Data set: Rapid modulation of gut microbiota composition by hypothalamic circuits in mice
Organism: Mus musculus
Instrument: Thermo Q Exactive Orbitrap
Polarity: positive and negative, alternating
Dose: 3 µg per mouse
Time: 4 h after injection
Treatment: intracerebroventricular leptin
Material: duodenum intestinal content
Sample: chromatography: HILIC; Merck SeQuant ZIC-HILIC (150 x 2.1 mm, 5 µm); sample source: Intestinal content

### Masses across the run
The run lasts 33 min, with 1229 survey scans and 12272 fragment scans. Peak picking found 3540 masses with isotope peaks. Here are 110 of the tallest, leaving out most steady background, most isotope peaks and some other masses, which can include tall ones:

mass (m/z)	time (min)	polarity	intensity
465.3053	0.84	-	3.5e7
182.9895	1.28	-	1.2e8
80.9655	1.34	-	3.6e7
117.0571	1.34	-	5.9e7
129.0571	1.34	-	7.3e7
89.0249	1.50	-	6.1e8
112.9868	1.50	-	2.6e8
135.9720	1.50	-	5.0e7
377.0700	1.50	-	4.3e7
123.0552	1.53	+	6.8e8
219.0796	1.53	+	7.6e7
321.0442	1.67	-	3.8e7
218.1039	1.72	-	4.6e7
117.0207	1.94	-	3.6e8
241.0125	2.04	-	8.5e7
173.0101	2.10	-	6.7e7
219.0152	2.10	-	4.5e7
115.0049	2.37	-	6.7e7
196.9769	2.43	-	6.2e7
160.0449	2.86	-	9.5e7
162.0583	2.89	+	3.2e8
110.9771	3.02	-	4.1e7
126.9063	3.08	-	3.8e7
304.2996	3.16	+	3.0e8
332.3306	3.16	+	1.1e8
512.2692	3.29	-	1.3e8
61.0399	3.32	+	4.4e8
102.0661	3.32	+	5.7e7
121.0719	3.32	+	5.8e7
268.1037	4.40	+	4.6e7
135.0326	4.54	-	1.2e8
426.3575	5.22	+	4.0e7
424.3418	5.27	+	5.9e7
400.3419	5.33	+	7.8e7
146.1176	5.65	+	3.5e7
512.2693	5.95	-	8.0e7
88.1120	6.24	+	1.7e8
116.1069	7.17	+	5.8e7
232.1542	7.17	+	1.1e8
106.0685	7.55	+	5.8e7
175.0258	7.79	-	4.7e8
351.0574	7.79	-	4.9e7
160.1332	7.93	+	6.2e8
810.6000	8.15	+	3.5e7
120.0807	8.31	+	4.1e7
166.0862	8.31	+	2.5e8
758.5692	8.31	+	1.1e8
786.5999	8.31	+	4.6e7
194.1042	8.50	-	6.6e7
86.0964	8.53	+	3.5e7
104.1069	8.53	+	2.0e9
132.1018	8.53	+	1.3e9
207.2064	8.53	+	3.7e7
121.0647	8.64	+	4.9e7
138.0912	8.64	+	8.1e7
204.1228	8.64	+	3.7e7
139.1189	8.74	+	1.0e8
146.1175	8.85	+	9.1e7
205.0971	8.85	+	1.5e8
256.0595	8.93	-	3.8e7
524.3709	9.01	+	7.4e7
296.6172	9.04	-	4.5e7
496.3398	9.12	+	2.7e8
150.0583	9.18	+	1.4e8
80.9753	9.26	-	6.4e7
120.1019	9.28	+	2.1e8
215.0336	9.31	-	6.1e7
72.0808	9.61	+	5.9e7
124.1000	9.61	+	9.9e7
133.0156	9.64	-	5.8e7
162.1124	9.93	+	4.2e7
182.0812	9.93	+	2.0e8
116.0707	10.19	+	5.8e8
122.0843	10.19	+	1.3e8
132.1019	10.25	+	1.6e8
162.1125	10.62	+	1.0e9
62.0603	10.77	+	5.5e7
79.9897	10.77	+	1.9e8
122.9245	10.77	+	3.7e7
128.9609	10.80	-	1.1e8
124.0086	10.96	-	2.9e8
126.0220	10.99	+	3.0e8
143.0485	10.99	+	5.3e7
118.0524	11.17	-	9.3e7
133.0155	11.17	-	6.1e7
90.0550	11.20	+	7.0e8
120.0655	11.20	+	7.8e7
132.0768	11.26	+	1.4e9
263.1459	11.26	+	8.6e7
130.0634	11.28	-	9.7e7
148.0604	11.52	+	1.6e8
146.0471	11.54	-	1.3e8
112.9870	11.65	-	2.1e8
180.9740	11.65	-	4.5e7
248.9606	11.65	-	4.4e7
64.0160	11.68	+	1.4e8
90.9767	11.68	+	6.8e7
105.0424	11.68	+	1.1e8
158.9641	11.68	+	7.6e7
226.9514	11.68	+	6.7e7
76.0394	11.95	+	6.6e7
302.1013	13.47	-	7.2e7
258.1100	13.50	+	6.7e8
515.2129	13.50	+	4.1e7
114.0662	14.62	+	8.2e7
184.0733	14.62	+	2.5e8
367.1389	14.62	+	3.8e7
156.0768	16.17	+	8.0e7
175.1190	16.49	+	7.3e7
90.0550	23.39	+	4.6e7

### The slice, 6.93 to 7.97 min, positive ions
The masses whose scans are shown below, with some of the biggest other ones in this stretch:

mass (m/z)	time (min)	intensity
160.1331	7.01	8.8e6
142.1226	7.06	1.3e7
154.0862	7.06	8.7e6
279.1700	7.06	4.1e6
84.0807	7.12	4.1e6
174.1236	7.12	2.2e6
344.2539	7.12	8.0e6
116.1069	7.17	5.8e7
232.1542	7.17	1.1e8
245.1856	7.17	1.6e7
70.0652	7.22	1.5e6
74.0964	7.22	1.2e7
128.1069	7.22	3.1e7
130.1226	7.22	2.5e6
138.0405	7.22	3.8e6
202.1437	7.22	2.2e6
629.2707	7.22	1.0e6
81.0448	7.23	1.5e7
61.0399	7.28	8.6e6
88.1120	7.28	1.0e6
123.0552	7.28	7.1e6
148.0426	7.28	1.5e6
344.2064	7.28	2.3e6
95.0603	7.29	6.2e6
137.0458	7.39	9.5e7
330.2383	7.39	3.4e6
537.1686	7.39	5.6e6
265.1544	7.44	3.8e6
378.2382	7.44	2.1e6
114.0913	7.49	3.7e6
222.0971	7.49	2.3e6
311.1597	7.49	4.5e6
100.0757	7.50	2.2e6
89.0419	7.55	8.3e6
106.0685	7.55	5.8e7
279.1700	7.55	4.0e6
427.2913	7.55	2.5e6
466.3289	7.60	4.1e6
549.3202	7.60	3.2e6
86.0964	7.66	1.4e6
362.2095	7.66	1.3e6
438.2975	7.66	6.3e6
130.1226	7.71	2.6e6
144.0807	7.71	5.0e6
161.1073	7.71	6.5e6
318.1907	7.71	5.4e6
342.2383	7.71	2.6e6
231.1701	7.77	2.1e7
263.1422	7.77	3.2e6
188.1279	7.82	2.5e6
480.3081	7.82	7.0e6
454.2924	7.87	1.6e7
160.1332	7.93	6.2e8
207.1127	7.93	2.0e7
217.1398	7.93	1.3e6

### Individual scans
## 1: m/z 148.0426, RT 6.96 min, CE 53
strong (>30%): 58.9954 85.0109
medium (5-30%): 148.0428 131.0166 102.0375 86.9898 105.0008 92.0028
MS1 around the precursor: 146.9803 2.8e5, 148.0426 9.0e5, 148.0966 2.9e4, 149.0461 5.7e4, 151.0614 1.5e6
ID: Ion formula C5H10NO2S+; adduct and structure open. Confidence 1.00. Likely class: Carboxylic acids and derivatives.
Peak assignments: 58.9954: C2H3S+; 85.0109: C4H5S+; 86.9898: C3H3OS+; 102.0375: C4H8NS+; 105.0008: C3H5O2S+; 131.0166: C5H7O2S+; 148.0428: C5H10NO2S+ precursor

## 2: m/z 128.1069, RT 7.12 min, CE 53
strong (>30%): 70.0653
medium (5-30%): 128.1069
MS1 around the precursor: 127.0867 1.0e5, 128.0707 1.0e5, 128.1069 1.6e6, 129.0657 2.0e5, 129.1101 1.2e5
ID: Ion formula C7H14NO+; adduct and structure open. Confidence 1.00.
Peak assignments: 70.0653: C4H8N+; 128.1069: C7H14NO+ precursor
Ranked candidates for C7H13NO [M+H]+: 1-[(2R)-Pyrrolidin-2-yl]propan-2-one, CC(=O)CC1CCCN1 0.12; other 0.88

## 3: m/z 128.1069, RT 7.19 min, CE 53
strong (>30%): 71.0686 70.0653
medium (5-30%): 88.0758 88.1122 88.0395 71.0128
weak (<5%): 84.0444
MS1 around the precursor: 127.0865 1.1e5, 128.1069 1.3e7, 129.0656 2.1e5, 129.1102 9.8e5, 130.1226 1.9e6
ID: Ion formula C7H14NO+; adduct and structure open. Confidence 0.99.
Peak assignments: 70.0653: C4H8N+; 88.0758: C4H10NO+

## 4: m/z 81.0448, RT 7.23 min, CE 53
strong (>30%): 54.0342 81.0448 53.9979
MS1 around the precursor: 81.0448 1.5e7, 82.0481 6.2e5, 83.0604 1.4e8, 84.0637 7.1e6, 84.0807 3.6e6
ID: Likely formula C4H4N2 ([M+H]+, ion C4H5N2+). Confidence 0.93.
Peak assignments: 54.0342: C3H4N+; 81.0448: C4H5N2+ precursor
Ranked candidates for C4H4N2 [M+H]+: Pyrimidine, c1cncnc1 0.37; Pyrazine, c1cnccn1 0.17; Pyridazine, c1ccnnc1 0.09; other 0.37

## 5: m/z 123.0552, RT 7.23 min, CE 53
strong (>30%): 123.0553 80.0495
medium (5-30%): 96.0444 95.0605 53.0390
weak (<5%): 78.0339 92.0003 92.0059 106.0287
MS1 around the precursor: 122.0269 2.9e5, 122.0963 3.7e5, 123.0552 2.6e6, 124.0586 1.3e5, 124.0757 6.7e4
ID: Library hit: Nicotinamide; C6H6N2O; [M+H]+; NC(=O)c1cccnc1. Regioisomers cannot be ruled out by MS2. Belongs to Organoheterocyclic compounds / Pyridines and derivatives.
Peak assignments: 53.0390: C4H5+; 78.0339: C5H4N+; 80.0495: C5H6N+; 96.0444: C5H6NO+; 106.0287: C6H4NO+; 123.0553: C6H7N2O+ precursor

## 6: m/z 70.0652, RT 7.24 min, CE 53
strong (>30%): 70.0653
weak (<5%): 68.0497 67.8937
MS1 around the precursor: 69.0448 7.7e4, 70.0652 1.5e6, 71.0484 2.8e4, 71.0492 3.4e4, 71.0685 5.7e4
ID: Comes out with scan 2, whose fragments include this mass, so it may be a piece formed before the scan. Without that clue: Tentative composition C4H8N+. Possibly formed in the source.

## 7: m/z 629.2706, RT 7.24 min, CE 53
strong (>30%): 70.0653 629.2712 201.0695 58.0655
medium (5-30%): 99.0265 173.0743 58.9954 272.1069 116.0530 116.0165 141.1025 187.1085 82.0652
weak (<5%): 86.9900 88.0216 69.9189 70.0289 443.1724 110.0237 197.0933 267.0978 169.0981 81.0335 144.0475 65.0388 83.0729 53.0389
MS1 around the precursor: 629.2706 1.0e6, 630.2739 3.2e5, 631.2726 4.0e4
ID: Fragments with one fitting formula: 141.1025 C7H13N2O+, 82.0652 C5H8N+, 70.0653 C4H8N+, 58.0655 C3H8N+. Commonly read as 70.0653 (proline immonium), though other structures fit. Candidate ion formulas, none certain: C33H45N2O6S2+, score 0.12.

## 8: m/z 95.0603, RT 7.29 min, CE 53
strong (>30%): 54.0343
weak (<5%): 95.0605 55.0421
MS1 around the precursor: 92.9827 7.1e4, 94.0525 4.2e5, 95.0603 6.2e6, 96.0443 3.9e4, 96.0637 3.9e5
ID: Ion formula C5H7N2+; adduct and structure open. Confidence 0.98.
Peak assignments: 54.0343: C3H4N+; 95.0605: C5H7N2+ precursor

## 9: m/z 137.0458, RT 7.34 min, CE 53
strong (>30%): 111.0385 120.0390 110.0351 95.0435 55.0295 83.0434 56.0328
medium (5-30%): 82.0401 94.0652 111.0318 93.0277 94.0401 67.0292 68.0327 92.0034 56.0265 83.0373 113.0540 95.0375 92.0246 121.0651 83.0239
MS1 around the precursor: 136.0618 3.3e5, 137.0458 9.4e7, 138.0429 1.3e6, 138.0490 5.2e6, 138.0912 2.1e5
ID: Likely formula C5H4N4O ([M+H]+, ion C5H5N4O+). Some main peaks are unassigned, so the spectrum may be mixed.

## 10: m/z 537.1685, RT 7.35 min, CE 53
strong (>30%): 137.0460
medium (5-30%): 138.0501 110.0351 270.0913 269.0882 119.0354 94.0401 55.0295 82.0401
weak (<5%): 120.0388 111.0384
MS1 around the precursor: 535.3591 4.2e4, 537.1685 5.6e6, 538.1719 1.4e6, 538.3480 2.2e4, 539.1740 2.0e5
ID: Ion formula C20H25N8O10+; adduct and structure open. Confidence 1.00. Likely class: Purine nucleosides.
Peak assignments: 55.0295: C2H3N2+; 82.0401: C3H4N3+; 94.0401: C4H4N3+; 110.0351: C4H4N3O+; 119.0354: C5H3N4+; 137.0460: C5H5N4O+; 269.0882: C10H13N4O5+

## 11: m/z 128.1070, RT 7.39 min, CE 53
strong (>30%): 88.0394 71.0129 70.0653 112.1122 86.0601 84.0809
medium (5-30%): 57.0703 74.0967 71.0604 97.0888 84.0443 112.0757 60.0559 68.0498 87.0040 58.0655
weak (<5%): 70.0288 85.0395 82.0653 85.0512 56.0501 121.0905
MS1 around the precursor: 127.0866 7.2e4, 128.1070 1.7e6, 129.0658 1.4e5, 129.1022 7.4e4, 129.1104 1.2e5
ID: Ion formula C7H14NO+; adduct and structure open.

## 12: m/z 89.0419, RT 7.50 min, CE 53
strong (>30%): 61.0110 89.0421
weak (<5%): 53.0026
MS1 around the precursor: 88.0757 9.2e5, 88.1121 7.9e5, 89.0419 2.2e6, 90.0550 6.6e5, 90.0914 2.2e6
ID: Likely formula C4H8S ([M+H]+, ion C4H9S+). Confidence 0.75.
Peak assignments: 61.0110: C2H5S+; 89.0421: C4H9S+ precursor
Ranked candidates for C4H8S [M+H]+: Tetrahydrothiophene, C1CCSC1 0.40; CS12CC1C2 0.04; but-2-ene-2-thiol, CC=C(C)S 0.03; 1-(methylthio)prop-1-ene, CC=CSC 0.03; other 0.50

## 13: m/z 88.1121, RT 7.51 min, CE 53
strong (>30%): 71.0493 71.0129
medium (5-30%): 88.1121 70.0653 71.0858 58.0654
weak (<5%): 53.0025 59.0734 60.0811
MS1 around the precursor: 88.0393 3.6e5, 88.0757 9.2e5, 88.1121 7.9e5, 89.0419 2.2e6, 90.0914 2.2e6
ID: Ion formula C5H14N+; adduct and structure open. Some main peaks are unassigned, so the spectrum may be mixed. The spectrum may be mixed.

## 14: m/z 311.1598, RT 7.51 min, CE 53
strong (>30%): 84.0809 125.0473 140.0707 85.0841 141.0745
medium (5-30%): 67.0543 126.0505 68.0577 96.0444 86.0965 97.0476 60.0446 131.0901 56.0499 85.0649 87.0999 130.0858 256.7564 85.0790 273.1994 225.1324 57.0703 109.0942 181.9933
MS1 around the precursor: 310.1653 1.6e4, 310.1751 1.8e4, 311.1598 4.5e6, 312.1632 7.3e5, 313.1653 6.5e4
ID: Likely formula C15H22N2O5 ([M+H]+, ion C15H23N2O5+). Confidence 0.85. Likely class: Carboxylic acids and derivatives. A better scan would help confirm this.
Peak assignments: 56.0499: C3H6N+; 57.0703: C4H9+; 60.0446: C2H6NO+; 67.0543: C5H7+; 84.0809: C5H10N+; 85.0649: C5H9O+; 86.0965: C5H12N+; 96.0444: C5H6NO+; 125.0473: C6H7NO2+•; 130.0858: C6H12NO2+; 140.0707: C7H10NO2+

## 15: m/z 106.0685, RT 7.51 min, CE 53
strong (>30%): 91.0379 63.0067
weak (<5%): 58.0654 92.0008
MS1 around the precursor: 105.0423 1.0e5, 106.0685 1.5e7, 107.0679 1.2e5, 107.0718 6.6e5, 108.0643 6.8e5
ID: Comes out with scan 12, and together they fit one molecule, C4H8S, as [M+H]+ there and [M+NH4]+ here. So this ion is probably C4H12NS+.

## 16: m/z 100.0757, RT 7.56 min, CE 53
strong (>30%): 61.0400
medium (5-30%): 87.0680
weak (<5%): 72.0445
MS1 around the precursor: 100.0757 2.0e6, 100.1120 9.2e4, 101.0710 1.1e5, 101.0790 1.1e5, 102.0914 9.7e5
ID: Tentative composition C5H10NO+. Some main peaks are unassigned, so the spectrum may be mixed.

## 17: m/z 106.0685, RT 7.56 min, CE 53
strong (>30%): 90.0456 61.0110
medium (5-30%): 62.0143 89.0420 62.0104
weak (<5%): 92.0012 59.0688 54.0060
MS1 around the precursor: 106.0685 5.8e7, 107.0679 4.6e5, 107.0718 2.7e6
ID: Elutes with scan 12, and together they fit one molecule, C4H8S, as [M+H]+ there and [M+NH4]+ here. That would make the ion C4H12NS+.

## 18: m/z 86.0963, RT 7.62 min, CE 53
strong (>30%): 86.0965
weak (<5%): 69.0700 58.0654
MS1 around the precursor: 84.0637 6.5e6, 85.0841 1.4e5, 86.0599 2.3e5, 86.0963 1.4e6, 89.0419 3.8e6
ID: Likely formula C5H11N ([M+H]+, ion C5H12N+). Confidence 0.87.
Peak assignments: 58.0654: C3H8N+; 69.0700: C5H9+; 86.0965: C5H12N+ precursor

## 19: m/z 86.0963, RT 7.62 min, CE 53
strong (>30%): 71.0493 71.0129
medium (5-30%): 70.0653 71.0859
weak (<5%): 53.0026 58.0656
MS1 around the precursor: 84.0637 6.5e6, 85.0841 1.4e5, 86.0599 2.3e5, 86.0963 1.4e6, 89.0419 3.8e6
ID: Ion formula C5H12N+; adduct and structure open. Possibly formed in the source. Some main peaks are unassigned, so the spectrum may be mixed.

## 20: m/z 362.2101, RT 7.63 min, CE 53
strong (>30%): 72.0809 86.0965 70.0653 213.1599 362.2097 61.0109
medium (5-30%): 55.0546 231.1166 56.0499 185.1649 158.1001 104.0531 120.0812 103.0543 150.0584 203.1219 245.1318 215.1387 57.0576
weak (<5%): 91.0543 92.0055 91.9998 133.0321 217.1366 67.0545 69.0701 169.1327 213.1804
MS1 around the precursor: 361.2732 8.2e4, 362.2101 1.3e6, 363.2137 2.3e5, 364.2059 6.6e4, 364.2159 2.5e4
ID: Fragments with one fitting formula: 120.0812 C8H10N+, 103.0543 C8H7+, 86.0965 C5H12N+, 72.0809 C4H10N+, 70.0653 C4H8N+, 56.0499 C3H6N+, 55.0546 C4H7+. Commonly read as 86.0965 (leucine or isoleucine immonium), 70.0653 (proline immonium), though other structures fit. Candidate ion formulas, none certain: C16H32N3O4S+, score 0.25.

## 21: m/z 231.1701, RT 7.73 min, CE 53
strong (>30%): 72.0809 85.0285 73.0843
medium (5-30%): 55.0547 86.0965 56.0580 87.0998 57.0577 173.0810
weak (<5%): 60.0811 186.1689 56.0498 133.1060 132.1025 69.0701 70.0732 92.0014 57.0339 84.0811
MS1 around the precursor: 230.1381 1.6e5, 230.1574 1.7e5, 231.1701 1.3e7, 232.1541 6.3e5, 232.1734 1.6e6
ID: Likely formula C11H22N2O3 ([M+H]+, ion C11H23N2O3+). Confidence 0.94. Likely class: Carboxylic acids and derivatives.
Peak assignments: 55.0547: C4H7+; 72.0809: C4H10N+; 85.0285: C4H5O2+; 86.0965: C5H12N+
Ranked candidates for C11H22N2O3 [M+H]+: Valylleucine, CC(C)CC(NC(=O)C(N)C(C)C)C(=O)O 0.13; ValylIsoleucine, CCC(C)C(NC(=O)C(N)C(C)C)C(=O)O 0.09; other 0.78

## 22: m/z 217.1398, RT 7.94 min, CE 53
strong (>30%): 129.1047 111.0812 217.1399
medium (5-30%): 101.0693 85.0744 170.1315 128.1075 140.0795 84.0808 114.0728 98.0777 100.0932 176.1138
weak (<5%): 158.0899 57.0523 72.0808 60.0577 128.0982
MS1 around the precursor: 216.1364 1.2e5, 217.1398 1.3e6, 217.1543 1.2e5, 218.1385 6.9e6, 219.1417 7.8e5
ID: Unassigned.

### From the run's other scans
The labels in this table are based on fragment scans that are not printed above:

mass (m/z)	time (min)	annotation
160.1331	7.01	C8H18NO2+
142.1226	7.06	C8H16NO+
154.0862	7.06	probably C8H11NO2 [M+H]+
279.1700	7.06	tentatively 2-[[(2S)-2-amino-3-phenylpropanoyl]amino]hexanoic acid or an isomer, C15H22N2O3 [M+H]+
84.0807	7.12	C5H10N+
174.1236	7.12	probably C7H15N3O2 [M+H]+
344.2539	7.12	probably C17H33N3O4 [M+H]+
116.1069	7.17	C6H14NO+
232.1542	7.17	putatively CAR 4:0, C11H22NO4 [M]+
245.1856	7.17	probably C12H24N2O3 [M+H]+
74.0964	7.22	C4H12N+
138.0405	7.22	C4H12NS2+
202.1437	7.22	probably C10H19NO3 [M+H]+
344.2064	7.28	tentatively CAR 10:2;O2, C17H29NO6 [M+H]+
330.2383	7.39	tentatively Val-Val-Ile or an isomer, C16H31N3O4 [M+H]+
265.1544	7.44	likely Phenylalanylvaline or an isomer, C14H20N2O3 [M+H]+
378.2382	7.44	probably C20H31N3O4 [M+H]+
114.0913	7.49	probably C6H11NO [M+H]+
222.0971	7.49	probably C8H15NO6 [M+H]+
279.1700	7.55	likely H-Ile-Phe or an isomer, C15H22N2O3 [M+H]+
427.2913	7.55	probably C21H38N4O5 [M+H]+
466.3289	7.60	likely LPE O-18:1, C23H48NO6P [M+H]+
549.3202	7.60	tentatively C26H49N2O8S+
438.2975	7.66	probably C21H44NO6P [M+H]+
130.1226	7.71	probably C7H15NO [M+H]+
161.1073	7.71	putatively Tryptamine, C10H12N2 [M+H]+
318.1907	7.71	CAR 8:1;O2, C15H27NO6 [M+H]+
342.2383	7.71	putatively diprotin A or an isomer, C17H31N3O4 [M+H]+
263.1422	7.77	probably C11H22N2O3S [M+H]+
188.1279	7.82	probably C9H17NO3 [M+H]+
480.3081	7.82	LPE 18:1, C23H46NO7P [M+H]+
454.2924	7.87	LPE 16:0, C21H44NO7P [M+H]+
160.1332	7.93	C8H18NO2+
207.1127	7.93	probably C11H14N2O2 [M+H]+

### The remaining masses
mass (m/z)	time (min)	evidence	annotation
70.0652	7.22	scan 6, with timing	C4H8N+, probably an in-source fragment of the molecule that gives 128.1069 (C7H14NO+)
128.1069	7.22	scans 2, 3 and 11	C7H14NO+
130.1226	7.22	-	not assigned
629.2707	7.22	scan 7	not assigned
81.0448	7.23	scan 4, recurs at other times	probably C4H4N2 [M+H]+ (perhaps background, or a peak's tail)
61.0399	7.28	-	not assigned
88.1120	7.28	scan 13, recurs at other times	probably C5H14N+ (the spectrum may be mixed) (perhaps background, or a peak's tail)
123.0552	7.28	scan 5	putatively Nicotinamide, C6H6N2O [M+H]+
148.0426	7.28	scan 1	C5H10NO2S+
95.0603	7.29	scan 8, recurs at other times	C5H7N2+ (perhaps background, or a peak's tail)
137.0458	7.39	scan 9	probably C5H4N4O [M+H]+ (the spectrum may be mixed)
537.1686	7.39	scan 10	C20H25N8O10+
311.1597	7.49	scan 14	probably C15H22N2O5 [M+H]+
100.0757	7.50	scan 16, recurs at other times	tentatively C5H10NO+ (the spectrum may be mixed) (perhaps background, or a peak's tail)
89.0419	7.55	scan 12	probably C4H8S [M+H]+
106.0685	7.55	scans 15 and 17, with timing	probably [M+NH4]+ of the molecule that gives 89.0419 (C4H8S)
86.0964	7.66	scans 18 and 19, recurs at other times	probably C5H11N [M+H]+ (perhaps background, or a peak's tail)
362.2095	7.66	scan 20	not assigned
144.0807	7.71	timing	probably [M+H-NH3]+ of the molecule that gives 161.1073 (putatively Tryptamine)
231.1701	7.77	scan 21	probably C11H22N2O3 [M+H]+
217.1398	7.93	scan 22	not assigned

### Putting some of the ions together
- At 7.55 min, 2 masses probably come from one molecule, C4H8S: 89.0419 [M+H]+ and 106.0685 [M+NH4]+.
- At 7.71 min, 2 masses probably come from one molecule, putatively Tryptamine (C10H12N2): 161.1073 [M+H]+ and 144.0807 [M+H-NH3]+.